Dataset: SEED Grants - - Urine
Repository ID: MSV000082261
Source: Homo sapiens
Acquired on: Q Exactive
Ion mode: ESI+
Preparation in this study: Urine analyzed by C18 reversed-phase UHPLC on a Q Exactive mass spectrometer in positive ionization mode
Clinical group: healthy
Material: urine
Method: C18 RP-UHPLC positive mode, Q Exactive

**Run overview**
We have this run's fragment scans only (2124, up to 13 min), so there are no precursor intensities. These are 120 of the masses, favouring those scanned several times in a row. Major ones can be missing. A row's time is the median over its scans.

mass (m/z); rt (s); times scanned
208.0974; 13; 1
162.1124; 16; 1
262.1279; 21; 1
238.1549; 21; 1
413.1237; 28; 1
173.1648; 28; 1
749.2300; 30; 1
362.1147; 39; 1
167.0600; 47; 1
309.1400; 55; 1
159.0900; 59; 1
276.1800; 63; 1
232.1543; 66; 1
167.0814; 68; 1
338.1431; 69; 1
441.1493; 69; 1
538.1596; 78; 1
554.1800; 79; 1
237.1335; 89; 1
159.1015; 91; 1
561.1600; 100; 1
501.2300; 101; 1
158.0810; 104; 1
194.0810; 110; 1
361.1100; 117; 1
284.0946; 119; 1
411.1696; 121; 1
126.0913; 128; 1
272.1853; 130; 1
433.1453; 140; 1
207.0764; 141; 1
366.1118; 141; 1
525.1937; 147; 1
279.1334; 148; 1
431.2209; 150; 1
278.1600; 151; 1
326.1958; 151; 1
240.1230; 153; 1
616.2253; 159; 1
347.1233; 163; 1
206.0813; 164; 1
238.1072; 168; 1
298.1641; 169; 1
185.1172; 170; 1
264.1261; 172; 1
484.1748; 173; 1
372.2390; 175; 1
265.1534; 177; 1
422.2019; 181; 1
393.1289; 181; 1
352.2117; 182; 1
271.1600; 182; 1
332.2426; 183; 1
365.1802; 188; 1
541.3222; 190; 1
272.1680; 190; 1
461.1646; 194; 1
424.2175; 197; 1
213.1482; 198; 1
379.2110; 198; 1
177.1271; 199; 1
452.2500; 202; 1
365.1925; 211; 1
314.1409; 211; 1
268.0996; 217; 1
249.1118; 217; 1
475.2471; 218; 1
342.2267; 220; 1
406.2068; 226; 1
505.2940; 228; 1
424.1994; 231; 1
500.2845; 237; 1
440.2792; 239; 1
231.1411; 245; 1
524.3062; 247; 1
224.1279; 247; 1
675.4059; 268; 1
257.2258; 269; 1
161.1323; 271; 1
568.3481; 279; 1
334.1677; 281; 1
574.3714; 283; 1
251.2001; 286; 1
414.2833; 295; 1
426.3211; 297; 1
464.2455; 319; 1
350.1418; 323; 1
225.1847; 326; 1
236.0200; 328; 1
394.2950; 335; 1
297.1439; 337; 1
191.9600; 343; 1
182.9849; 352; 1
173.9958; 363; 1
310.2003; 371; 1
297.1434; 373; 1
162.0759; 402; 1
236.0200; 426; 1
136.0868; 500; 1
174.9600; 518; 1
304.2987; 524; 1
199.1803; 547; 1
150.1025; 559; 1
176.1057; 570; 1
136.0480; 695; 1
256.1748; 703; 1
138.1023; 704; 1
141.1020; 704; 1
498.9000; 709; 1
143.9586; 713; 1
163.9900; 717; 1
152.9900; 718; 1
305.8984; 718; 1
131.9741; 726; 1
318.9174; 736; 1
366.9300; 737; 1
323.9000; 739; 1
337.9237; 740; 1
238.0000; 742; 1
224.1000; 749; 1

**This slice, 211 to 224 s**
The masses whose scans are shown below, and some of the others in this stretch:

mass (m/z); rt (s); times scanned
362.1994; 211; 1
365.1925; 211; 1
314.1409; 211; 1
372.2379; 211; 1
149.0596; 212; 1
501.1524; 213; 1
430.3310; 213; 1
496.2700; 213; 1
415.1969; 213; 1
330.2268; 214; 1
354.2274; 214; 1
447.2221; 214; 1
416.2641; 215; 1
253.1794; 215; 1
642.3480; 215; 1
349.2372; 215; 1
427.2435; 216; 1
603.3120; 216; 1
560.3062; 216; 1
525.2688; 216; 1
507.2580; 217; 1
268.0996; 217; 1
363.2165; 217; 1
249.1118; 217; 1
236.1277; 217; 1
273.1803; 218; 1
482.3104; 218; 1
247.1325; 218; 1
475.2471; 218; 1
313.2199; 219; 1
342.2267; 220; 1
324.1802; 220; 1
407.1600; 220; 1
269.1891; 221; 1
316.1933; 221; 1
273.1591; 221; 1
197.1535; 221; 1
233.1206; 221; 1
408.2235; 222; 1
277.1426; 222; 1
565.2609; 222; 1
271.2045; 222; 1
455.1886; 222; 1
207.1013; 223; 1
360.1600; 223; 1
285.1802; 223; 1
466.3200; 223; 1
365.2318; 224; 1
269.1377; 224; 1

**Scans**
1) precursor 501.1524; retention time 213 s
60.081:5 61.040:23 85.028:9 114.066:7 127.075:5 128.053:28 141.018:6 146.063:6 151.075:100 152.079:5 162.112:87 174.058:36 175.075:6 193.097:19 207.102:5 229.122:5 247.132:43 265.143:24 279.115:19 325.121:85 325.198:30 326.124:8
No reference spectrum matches. Ranked ion formulas (unconfirmed): C21H29N2O10S+, score 0.12. Neutral losses: C6H8O6 to 325.121. Small ions: 127.075 C7H11O2+, 114.066 C4H8N3O+, 85.028 C4H5O2+.

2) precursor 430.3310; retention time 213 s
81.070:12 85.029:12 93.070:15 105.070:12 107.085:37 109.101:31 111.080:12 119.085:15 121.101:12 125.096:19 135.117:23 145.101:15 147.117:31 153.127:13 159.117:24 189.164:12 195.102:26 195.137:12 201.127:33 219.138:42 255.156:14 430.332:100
Ion formula probably C27H44NO3+. Estimated probability 0.63.
Peak assignments:
- 81.070 C6H9+
- 85.029 C4H5O2+
- 93.070 C7H9+
- 105.070 C8H9+
- 107.085 C8H11+
- 109.101 C8H13+
- 111.080 C7H11O+
- 119.085 C9H11+
- 121.101 C9H13+
- 125.096 C8H13O+
- 135.117 C10H15+
- 145.101 C11H13+
- 147.117 C11H15+
- 153.127 C10H17O+
- 159.117 C12H15+
- 189.164 C14H21+
- 195.102 C11H15O3+
- 195.137 C12H19O2+
- 201.127 C14H17O+
- 219.138 C14H19O2+
- 430.332 C27H44NO3+ (precursor)

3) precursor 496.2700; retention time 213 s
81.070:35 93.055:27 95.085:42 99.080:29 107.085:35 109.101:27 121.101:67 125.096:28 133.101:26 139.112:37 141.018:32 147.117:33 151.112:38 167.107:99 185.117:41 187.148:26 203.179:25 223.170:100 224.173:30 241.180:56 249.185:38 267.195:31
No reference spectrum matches. Ranked ion formulas (unconfirmed): C29H38NO6+, score 0.47. Small ions: 151.112 C10H15O+, 147.117 C11H15+, 133.101 C10H13+, 121.101 C9H13+, 109.101 C8H13+, 107.085 C8H11+, 95.085 C7H11+, 93.055 C3H9O3+, 81.070 C6H9+.

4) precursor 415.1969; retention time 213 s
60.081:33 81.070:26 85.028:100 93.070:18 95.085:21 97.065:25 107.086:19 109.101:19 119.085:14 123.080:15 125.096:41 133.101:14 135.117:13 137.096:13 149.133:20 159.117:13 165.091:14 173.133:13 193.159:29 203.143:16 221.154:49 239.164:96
Composition C20H31O9+; not identified further. Estimated probability 1.00.
Peak assignments:
- 81.070 C6H9+
- 85.028 C4H5O2+
- 93.070 C7H9+
- 95.085 C7H11+
- 97.065 C6H9O+
- 107.086 C8H11+
- 109.101 C8H13+
- 119.085 C9H11+
- 123.080 C8H11O+
- 125.096 C8H13O+
- 133.101 C10H13+
- 135.117 C10H15+
- 137.096 C9H13O+
- 149.133 C11H17+
- 159.117 C12H15+
- 165.091 C10H13O2+
- 173.133 C13H17+
- 193.159 C13H21O+
- 203.143 C14H19O+
- 221.154 C14H21O2+
- 239.164 C14H23O3+

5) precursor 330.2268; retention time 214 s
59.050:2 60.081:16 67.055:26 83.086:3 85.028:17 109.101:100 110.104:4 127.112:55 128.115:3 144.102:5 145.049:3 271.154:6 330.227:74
Ion C17H32NO5+, likely [M+H]+ of C17H31NO5; structure open. Estimated probability 0.90.
Peak assignments:
- 60.081 C3H10N+
- 67.055 C5H7+
- 85.028 C4H5O2+
- 109.101 C8H13+
- 127.112 C8H15O+
- 144.102 C7H14NO2+
- 271.154 C14H23O5+
- 330.227 C17H32NO5+ (precursor)

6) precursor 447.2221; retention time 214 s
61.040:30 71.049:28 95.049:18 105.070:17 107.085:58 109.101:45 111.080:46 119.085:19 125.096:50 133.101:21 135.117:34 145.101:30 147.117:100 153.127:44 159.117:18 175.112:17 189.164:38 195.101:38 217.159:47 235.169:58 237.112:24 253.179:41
Composition C21H35O10+; not identified further. Estimated probability 0.98.
Peak assignments:
- 71.049 C4H7O+
- 95.049 C6H7O+
- 105.070 C8H9+
- 107.085 C8H11+
- 109.101 C8H13+
- 111.080 C7H11O+
- 119.085 C9H11+
- 125.096 C8H13O+
- 133.101 C10H13+
- 135.117 C10H15+
- 145.101 C11H13+
- 147.117 C11H15+
- 153.127 C10H17O+
- 159.117 C12H15+
- 175.112 C12H15O+
- 189.164 C14H21+
- 195.101 C11H15O3+
- 217.159 C15H21O+
- 235.169 C15H23O2+
- 237.112 C13H17O4+
- 253.179 C15H25O3+

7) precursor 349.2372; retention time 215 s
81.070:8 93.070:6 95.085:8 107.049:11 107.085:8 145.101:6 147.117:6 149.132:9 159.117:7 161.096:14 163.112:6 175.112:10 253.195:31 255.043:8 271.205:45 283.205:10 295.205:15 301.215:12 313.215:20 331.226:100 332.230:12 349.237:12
Composition C21H33O4+; not identified further. Estimated probability 1.00. Likely class: Steroids and steroid derivatives. May be an in-source fragment.
Peak assignments:
- 81.070 C6H9+
- 93.070 C7H9+
- 95.085 C7H11+
- 107.049 C7H7O+
- 107.085 C8H11+
- 145.101 C11H13+
- 147.117 C11H15+
- 149.132 C11H17+
- 159.117 C12H15+
- 161.096 C11H13O+
- 163.112 C11H15O+
- 175.112 C12H15O+
- 253.195 C19H25+
- 271.205 C19H27O+
- 283.205 C20H27O+
- 295.205 C21H27O+
- 301.215 C20H29O2+
- 313.215 C21H29O2+
- 331.226 C21H31O3+
- 349.237 C21H33O4+ (precursor)

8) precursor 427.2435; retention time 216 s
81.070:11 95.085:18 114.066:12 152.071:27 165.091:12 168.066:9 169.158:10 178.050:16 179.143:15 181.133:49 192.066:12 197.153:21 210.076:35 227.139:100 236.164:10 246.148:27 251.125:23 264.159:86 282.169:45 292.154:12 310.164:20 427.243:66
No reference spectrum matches. Ranked ion formulas (unconfirmed): C21H35N2O7+, score 0.72. If right, neutral C21H34N2O7, [M+H]+. If C21H35N2O7+: assigned product ions: 310.164 C16H24NO5+, 292.154 C16H22NO4+, 282.169 C15H24NO4+, 264.159 C15H22NO3+, 251.125 C9H19N2O6+, 246.148 C15H20NO2+, 236.164 C14H22NO2+, 227.139 C11H19N2O3+, 210.076 C10H12NO4+, 197.153 C12H21O2+, 192.066 C10H10NO3+, 181.133 C10H17N2O+, 179.143 C12H19O+, 178.050 C9H8NO3+, 169.158 C11H21O+, 168.066 C8H10NO3+, 165.091 C10H13O2+, 152.071 C8H10NO2+, 95.085 C7H11+, 81.070 C6H9+.

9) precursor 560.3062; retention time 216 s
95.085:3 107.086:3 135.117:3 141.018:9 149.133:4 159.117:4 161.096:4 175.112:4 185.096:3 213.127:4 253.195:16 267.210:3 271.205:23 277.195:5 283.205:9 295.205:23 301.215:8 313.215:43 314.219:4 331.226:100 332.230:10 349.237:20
Ion C27H46NO11+, likely [M+NH4]+ of C27H42O11; structure open. Estimated probability 0.92. Likely class: Steroids and steroid derivatives.
Structure candidates for C27H42O11 [M+NH4]+, most likely first:
- CC12CCC(OC3OC(C(=O)O)C(O)C(O)C3O)CC1CCC1C2C(O)CC2(C)C1CCC2(O)C(=O)CO, p=12%
- Cortolone-3-glucuronide, CC12CC(OC3OC(C(=O)O)C(O)C(O)C3O)CCC1CCC1C2C(=O)CC2(C)C1CCC2(O)C(O)CO, p=9%
- other, p=79%
Peak assignments:
- 141.018 C6H5O4+
- 161.096 C11H13O+
- 253.195 C19H25+
- 271.205 C19H27O+
- 277.195 C21H25+
- 283.205 C20H27O+
- 295.205 C21H27O+
- 301.215 C20H29O2+
- 331.226 C21H31O3+
- 349.237 C21H33O4+

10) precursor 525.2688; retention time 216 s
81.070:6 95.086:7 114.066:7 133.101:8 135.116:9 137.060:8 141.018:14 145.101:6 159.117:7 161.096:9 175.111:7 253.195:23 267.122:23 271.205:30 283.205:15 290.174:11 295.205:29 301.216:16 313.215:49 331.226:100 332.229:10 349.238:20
Appears at about the same time as scan 9, and together they fit one molecule, C27H42O11, as [M+NH4]+ there and [M+H-H2O]+ here. So this ion is probably C27H41O10+.
Structure candidates, most likely first:
- CC12CC(=O)C3C(CCC4CC(OC5OC(C(=O)O)C(O)C(O)C5O)CCC43C)C1CCC2C(=O)CO as [M+H]+, p=17%
- Cortolone-3-glucuronide, CC12CC(OC3OC(C(=O)O)C(O)C(O)C3O)CCC1CCC1C2C(=O)CC2(C)C1CCC2(O)C(O)CO as [M+H-H2O]+, p=11%
- CC12CC(=O)C3C(CCC4CC(O)CCC43C)C1CCC2C(=O)COC1OC(C(=O)O)C(O)C(O)C1O as [M+H]+, p=10%
- other, p=62%
Peak assignments:
- 81.070 C6H9+
- 95.086 C7H11+
- 133.101 C10H13+
- 135.116 C10H15+
- 137.060 C8H9O2+
- 141.018 C6H5O4+
- 145.101 C11H13+
- 159.117 C12H15+
- 161.096 C11H13O+
- 175.111 C12H15O+
- 253.195 C19H25+
- 267.122 C14H19O5+
- 271.205 C19H27O+
- 283.205 C20H27O+
- 295.205 C21H27O+
- 301.216 C20H29O2+
- 313.215 C21H29O2+
- 331.226 C21H31O3+
- 349.238 C21H33O4+

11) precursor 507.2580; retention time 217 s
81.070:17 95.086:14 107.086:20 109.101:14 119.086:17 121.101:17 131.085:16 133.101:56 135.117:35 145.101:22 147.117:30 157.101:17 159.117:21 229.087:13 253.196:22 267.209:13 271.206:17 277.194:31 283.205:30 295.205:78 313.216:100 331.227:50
Appears at about the same time as scan 9, and the two masses fit one molecule, C27H42O11, as [M+NH4]+ there and [M+H-2H2O]+ here. That would make the ion C27H39O9+.
Structure candidates, most likely first:
- Cortolone-3-glucuronide, CC12CC(OC3OC(C(=O)O)C(O)C(O)C3O)CCC1CCC1C2C(=O)CC2(C)C1CCC2(O)C(O)CO as [M+H-2H2O]+, p=18%
- CC12CCC(OC3OC(C(=O)O)C(O)C(O)C3O)CC1CCC1C2C(O)CC2(C)C1CCC2(O)C(=O)CO as [M+H-2H2O]+, p=11%
- CC12CC(=O)C3C(CCC4CC(OC5OC(C(=O)O)C(O)C(O)C5O)CCC43C)C1CCC2C(=O)CO as [M+H-H2O]+, p=6%
- CC12CC(=O)C3C(CCC4CC(O)CCC43C)C1CCC2C(=O)COC1OC(C(=O)O)C(O)C(O)C1O as [M+H-H2O]+, p=4%
- other, p=61%
Peak assignments:
- 81.070 C6H9+
- 95.086 C7H11+
- 107.086 C8H11+
- 109.101 C8H13+
- 119.086 C9H11+
- 121.101 C9H13+
- 131.085 C10H11+
- 133.101 C10H13+
- 135.117 C10H15+
- 145.101 C11H13+
- 147.117 C11H15+
- 157.101 C12H13+
- 159.117 C12H15+
- 229.087 C14H13O3+
- 253.196 C19H25+
- 267.209 C20H27+
- 271.206 C19H27O+
- 277.194 C21H25+
- 283.205 C20H27O+
- 295.205 C21H27O+
- 313.216 C21H29O2+
- 331.227 C21H31O3+

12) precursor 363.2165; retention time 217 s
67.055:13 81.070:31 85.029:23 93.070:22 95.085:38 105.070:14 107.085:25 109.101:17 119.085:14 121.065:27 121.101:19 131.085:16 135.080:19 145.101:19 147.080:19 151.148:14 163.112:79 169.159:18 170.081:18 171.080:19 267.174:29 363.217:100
Formula only (level 4): C21H30O5, [M+H]+.
Peak assignments:
- 67.055 C5H7+
- 81.070 C6H9+
- 85.029 C4H5O2+
- 93.070 C7H9+
- 95.085 C7H11+
- 105.070 C8H9+
- 107.085 C8H11+
- 109.101 C8H13+
- 119.085 C9H11+
- 121.065 C8H9O+
- 121.101 C9H13+
- 131.085 C10H11+
- 135.080 C9H11O+
- 145.101 C11H13+
- 147.080 C10H11O+
- 151.148 C11H19+
- 163.112 C11H15O+
- 169.159 C11H21O+
- 171.080 C12H11O+
- 267.174 C19H23O+
- 363.217 C21H31O5+ (precursor)

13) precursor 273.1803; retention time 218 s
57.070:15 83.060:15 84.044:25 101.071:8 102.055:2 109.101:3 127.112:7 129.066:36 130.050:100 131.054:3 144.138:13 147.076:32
C13H24N2O4, [M+H]+, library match (level 2). SMILES O=C(N)CCC(NC(=O)CCCCCCC)C(=O)O.
Peak assignments:
- 57.070 C4H9+ (*CCCC)
- 83.060 C4H7N2+
- 84.044 C4H6NO+
- 101.071 C4H9N2O+
- 102.055 C4H8NO2+
- 109.101 C8H13+
- 127.112 C8H15O+ (*C(=O)CCCCCCC)
- 129.066 C5H9N2O2+
- 130.050 C5H8NO3+ (*C(CCC(N)=O)C(=O)O)
- 144.138 C8H18NO+ (*NC(=O)CCCCCCC)
- 147.076 C5H11N2O3+ (*NC(CCC(N)=O)C(=O)O)

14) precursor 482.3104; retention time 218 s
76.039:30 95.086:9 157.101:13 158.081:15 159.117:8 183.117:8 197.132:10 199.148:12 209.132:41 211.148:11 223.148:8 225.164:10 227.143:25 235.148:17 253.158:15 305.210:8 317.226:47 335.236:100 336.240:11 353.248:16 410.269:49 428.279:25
Ion C26H44NO7+, likely [M+H]+ of C26H43NO7; structure open. Estimated probability 0.91. Likely class: Steroids and steroid derivatives. This scan alone may not settle the call.
Peak assignments:
- 76.039 C2H6NO2+
- 95.086 C7H11+
- 157.101 C12H13+
- 158.081 C7H12NO3+
- 159.117 C12H15+
- 183.117 C14H15+
- 197.132 C15H17+
- 199.148 C15H19+
- 209.132 C16H17+
- 211.148 C16H19+
- 223.148 C17H19+
- 225.164 C17H21+
- 227.143 C16H19O+
- 235.148 C18H19+
- 253.158 C18H21O+
- 305.210 C19H29O3+
- 317.226 C24H29+
- 335.236 C24H31O+
- 353.248 C24H33O2+
- 410.269 C26H36NO3+
- 428.279 C26H38NO4+

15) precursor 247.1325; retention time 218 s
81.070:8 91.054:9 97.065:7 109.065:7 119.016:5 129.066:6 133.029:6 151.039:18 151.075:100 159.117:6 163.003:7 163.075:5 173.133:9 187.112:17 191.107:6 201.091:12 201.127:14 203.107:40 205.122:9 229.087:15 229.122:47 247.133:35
Composition C15H19O3+; not identified further. Estimated probability 1.00.
Peak assignments:
- 81.070 C6H9+
- 91.054 C7H7+
- 97.065 C6H9O+
- 109.065 C7H9O+
- 133.029 C8H5O2+
- 151.039 C8H7O3+
- 151.075 C9H11O2+
- 159.117 C12H15+
- 163.075 C10H11O2+
- 173.133 C13H17+
- 187.112 C13H15O+
- 191.107 C12H15O2+
- 201.091 C13H13O2+
- 201.127 C14H17O+
- 203.107 C13H15O2+
- 205.122 C13H17O2+
- 229.122 C15H17O2+
- 247.133 C15H19O3+ (precursor)

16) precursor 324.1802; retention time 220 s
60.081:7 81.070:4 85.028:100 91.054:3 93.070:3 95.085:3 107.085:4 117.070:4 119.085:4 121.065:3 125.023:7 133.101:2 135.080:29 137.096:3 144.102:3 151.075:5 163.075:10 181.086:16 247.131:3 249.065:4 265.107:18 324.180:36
Composition C17H26NO5+; not identified further. Estimated probability 0.94. Likely class: Fatty Acyls.
Peak assignments:
- 60.081 C3H10N+
- 85.028 C4H5O2+
- 107.085 C8H11+
- 117.070 C9H9+
- 125.023 C6H5O3+
- 135.080 C9H11O+
- 151.075 C9H11O2+
- 163.075 C10H11O2+
- 181.086 C10H13O3+
- 265.107 C14H17O5+
- 324.180 C17H26NO5+ (precursor)

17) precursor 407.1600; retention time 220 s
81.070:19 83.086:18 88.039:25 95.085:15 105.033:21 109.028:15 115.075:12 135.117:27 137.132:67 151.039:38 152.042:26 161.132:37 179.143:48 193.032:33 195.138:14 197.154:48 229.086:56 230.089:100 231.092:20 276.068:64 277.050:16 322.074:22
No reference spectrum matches. Ranked ion formulas (unconfirmed): C23H23N2O5+, score 0.64. If right, neutral C23H22N2O5, [M+H]+. If C23H23N2O5+: fragments: 277.050 C17H9O4+, 229.086 C14H13O3+, 161.132 C12H17+, 151.039 C8H7O3+, 135.117 C10H15+, 115.075 C6H11O2+, 109.028 C6H5O2+, 105.033 C7H5O+, 95.085 C7H11+, 88.039 C3H6NO2+, 83.086 C6H11+, 81.070 C6H9+.

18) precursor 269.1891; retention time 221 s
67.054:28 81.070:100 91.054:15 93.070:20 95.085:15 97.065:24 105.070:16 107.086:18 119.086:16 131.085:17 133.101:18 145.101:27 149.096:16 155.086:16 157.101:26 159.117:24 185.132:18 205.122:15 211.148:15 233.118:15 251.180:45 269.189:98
Composition C19H25O+; not identified further. May be an in-source fragment. Estimated probability 0.93.
Peak assignments:
- 67.054 C5H7+
- 81.070 C6H9+
- 91.054 C7H7+
- 93.070 C7H9+
- 95.085 C7H11+
- 97.065 C6H9O+
- 105.070 C8H9+
- 107.086 C8H11+
- 119.086 C9H11+
- 131.085 C10H11+
- 133.101 C10H13+
- 145.101 C11H13+
- 149.096 C10H13O+
- 155.086 C12H11+
- 157.101 C12H13+
- 159.117 C12H15+
- 185.132 C14H17+
- 211.148 C16H19+
- 251.180 C19H23+
- 269.189 C19H25O+ (precursor)

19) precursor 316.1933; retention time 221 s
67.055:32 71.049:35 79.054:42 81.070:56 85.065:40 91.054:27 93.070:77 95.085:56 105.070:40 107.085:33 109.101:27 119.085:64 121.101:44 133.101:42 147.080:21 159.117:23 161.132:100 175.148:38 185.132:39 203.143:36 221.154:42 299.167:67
Ion formula probably C16H30NO3S+. Estimated probability 0.78.
Peak assignments:
- 67.055 C5H7+
- 71.049 C4H7O+
- 79.054 C6H7+
- 81.070 C6H9+
- 85.065 C5H9O+
- 91.054 C7H7+
- 93.070 C7H9+
- 95.085 C7H11+
- 105.070 C8H9+
- 107.085 C8H11+
- 109.101 C8H13+
- 119.085 C9H11+
- 121.101 C9H13+
- 133.101 C10H13+
- 147.080 C10H11O+
- 159.117 C12H15+
- 161.132 C12H17+
- 175.148 C13H19+
- 185.132 C14H17+
- 203.143 C14H19O+
- 221.154 C14H21O2+
- 299.167 C16H27O3S+

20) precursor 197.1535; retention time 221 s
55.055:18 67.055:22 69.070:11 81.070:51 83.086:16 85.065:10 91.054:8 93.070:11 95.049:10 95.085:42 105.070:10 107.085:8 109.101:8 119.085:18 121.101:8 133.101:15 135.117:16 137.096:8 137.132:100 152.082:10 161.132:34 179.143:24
Composition C12H21O2+; not identified further. Estimated probability 1.00.
Peak assignments:
- 55.055 C4H7+
- 67.055 C5H7+
- 69.070 C5H9+
- 81.070 C6H9+
- 83.086 C6H11+
- 85.065 C5H9O+
- 91.054 C7H7+
- 93.070 C7H9+
- 95.049 C6H7O+
- 95.085 C7H11+
- 105.070 C8H9+
- 107.085 C8H11+
- 109.101 C8H13+
- 119.085 C9H11+
- 121.101 C9H13+
- 133.101 C10H13+
- 135.117 C10H15+
- 137.096 C9H13O+
- 137.132 C10H17+
- 161.132 C12H17+
- 179.143 C12H19O+

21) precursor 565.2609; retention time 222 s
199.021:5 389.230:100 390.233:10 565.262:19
Ion C27H42NaO11+, likely [M+Na]+ of C27H42O11; structure open. Estimated probability 0.99. Likely class: Steroids and steroid derivatives.
Structure candidates for C27H42O11 [M+Na]+, most likely first:
- Cortolone-3-glucuronide, CC12CC(OC3OC(C(=O)O)C(O)C(O)C3O)CCC1CCC1C2C(=O)CC2(C)C1CCC2(O)C(O)CO, p=21%
- CC12CCC(O)CC1CCC1C2C(O)CC2(C)C1CCC2(O)C(=O)COC1OC(C(=O)O)C(O)C(O)C1O, p=11%
- CC12CCC(OC3OC(C(=O)O)C(O)C(O)C3O)CC1CCC1C2C(O)CC2(C)C1CCC2(O)C(=O)CO, p=8%
- CC12CC(=O)C(OC3OC(C(=O)O)C(O)C(O)C3O)CC1CCC1C2C(O)CC2(C)C1CCC2(O)CCO, p=5%
- other, p=55%
Peak assignments:
- 199.021 C6H8NaO6+
- 389.230 C21H34NaO5+
- 565.262 C27H42NaO11+ (precursor)

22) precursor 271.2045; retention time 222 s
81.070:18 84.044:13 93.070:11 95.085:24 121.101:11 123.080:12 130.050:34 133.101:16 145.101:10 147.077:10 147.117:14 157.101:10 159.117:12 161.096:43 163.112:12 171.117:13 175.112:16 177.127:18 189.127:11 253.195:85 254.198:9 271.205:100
Composition C19H27O+; not identified further. Estimated probability 0.98. Likely class: Steroids and steroid derivatives.
Peak assignments:
- 81.070 C6H9+
- 93.070 C7H9+
- 95.085 C7H11+
- 121.101 C9H13+
- 123.080 C8H11O+
- 133.101 C10H13+
- 145.101 C11H13+
- 147.117 C11H15+
- 157.101 C12H13+
- 159.117 C12H15+
- 161.096 C11H13O+
- 163.112 C11H15O+
- 171.117 C13H15+
- 175.112 C12H15O+
- 177.127 C12H17O+
- 189.127 C13H17O+
- 253.195 C19H25+
- 271.205 C19H27O+ (precursor)

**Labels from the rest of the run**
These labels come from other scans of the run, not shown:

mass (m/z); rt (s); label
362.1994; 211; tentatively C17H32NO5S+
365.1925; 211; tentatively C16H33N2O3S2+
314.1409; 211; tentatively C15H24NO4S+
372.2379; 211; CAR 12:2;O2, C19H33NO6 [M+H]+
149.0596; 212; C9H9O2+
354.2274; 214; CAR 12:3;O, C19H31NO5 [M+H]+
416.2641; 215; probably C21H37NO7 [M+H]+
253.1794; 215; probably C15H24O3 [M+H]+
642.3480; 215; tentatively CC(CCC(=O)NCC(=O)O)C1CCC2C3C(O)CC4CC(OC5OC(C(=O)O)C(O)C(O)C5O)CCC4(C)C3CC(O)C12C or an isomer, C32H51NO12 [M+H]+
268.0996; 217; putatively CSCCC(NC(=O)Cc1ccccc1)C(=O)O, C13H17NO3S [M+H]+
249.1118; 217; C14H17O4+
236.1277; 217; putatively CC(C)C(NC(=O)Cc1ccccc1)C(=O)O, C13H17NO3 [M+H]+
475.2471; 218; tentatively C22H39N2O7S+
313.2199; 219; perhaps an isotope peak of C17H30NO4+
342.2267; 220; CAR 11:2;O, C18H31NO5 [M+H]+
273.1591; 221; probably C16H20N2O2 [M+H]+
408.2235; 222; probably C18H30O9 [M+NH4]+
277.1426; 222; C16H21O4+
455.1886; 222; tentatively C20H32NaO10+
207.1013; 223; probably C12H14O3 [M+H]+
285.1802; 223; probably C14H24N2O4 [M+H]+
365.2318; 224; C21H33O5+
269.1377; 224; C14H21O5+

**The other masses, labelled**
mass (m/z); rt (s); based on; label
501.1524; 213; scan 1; unknown
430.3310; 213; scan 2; tentatively C27H44NO3+
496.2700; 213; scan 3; unknown
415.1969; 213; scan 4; C20H31O9+
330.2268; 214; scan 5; probably C17H31NO5 [M+H]+
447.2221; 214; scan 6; C21H35O10+
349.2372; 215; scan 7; C21H33O4+
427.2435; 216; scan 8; unknown
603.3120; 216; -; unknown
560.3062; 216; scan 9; probably C27H42O11 [M+NH4]+
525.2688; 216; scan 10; probably C27H40O10 [M+H]+
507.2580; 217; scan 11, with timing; probably [M+H-H2O]+ of the molecule that gives 525.2688 (C27H40O10)
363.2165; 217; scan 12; probably C21H30O5 [M+H]+
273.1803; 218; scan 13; putatively CCCCCCCC(=O)NC(CCC(N)=O)C(=O)O, C13H24N2O4 [M+H]+
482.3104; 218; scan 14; probably C26H43NO7 [M+H]+
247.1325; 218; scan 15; C15H19O3+
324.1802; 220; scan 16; C17H26NO5+
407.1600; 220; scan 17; unknown
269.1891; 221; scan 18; C19H25O+
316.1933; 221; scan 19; tentatively C16H30NO3S+
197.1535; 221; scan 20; C12H21O2+
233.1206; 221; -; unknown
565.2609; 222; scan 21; probably C27H42O11 [M+Na]+
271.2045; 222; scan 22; C19H27O+
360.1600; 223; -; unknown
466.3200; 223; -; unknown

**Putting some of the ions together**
- At 216 s, 2 masses probably come from one molecule, C27H40O10: 525.2688 [M+H]+ and 507.2580 [M+H-H2O]+.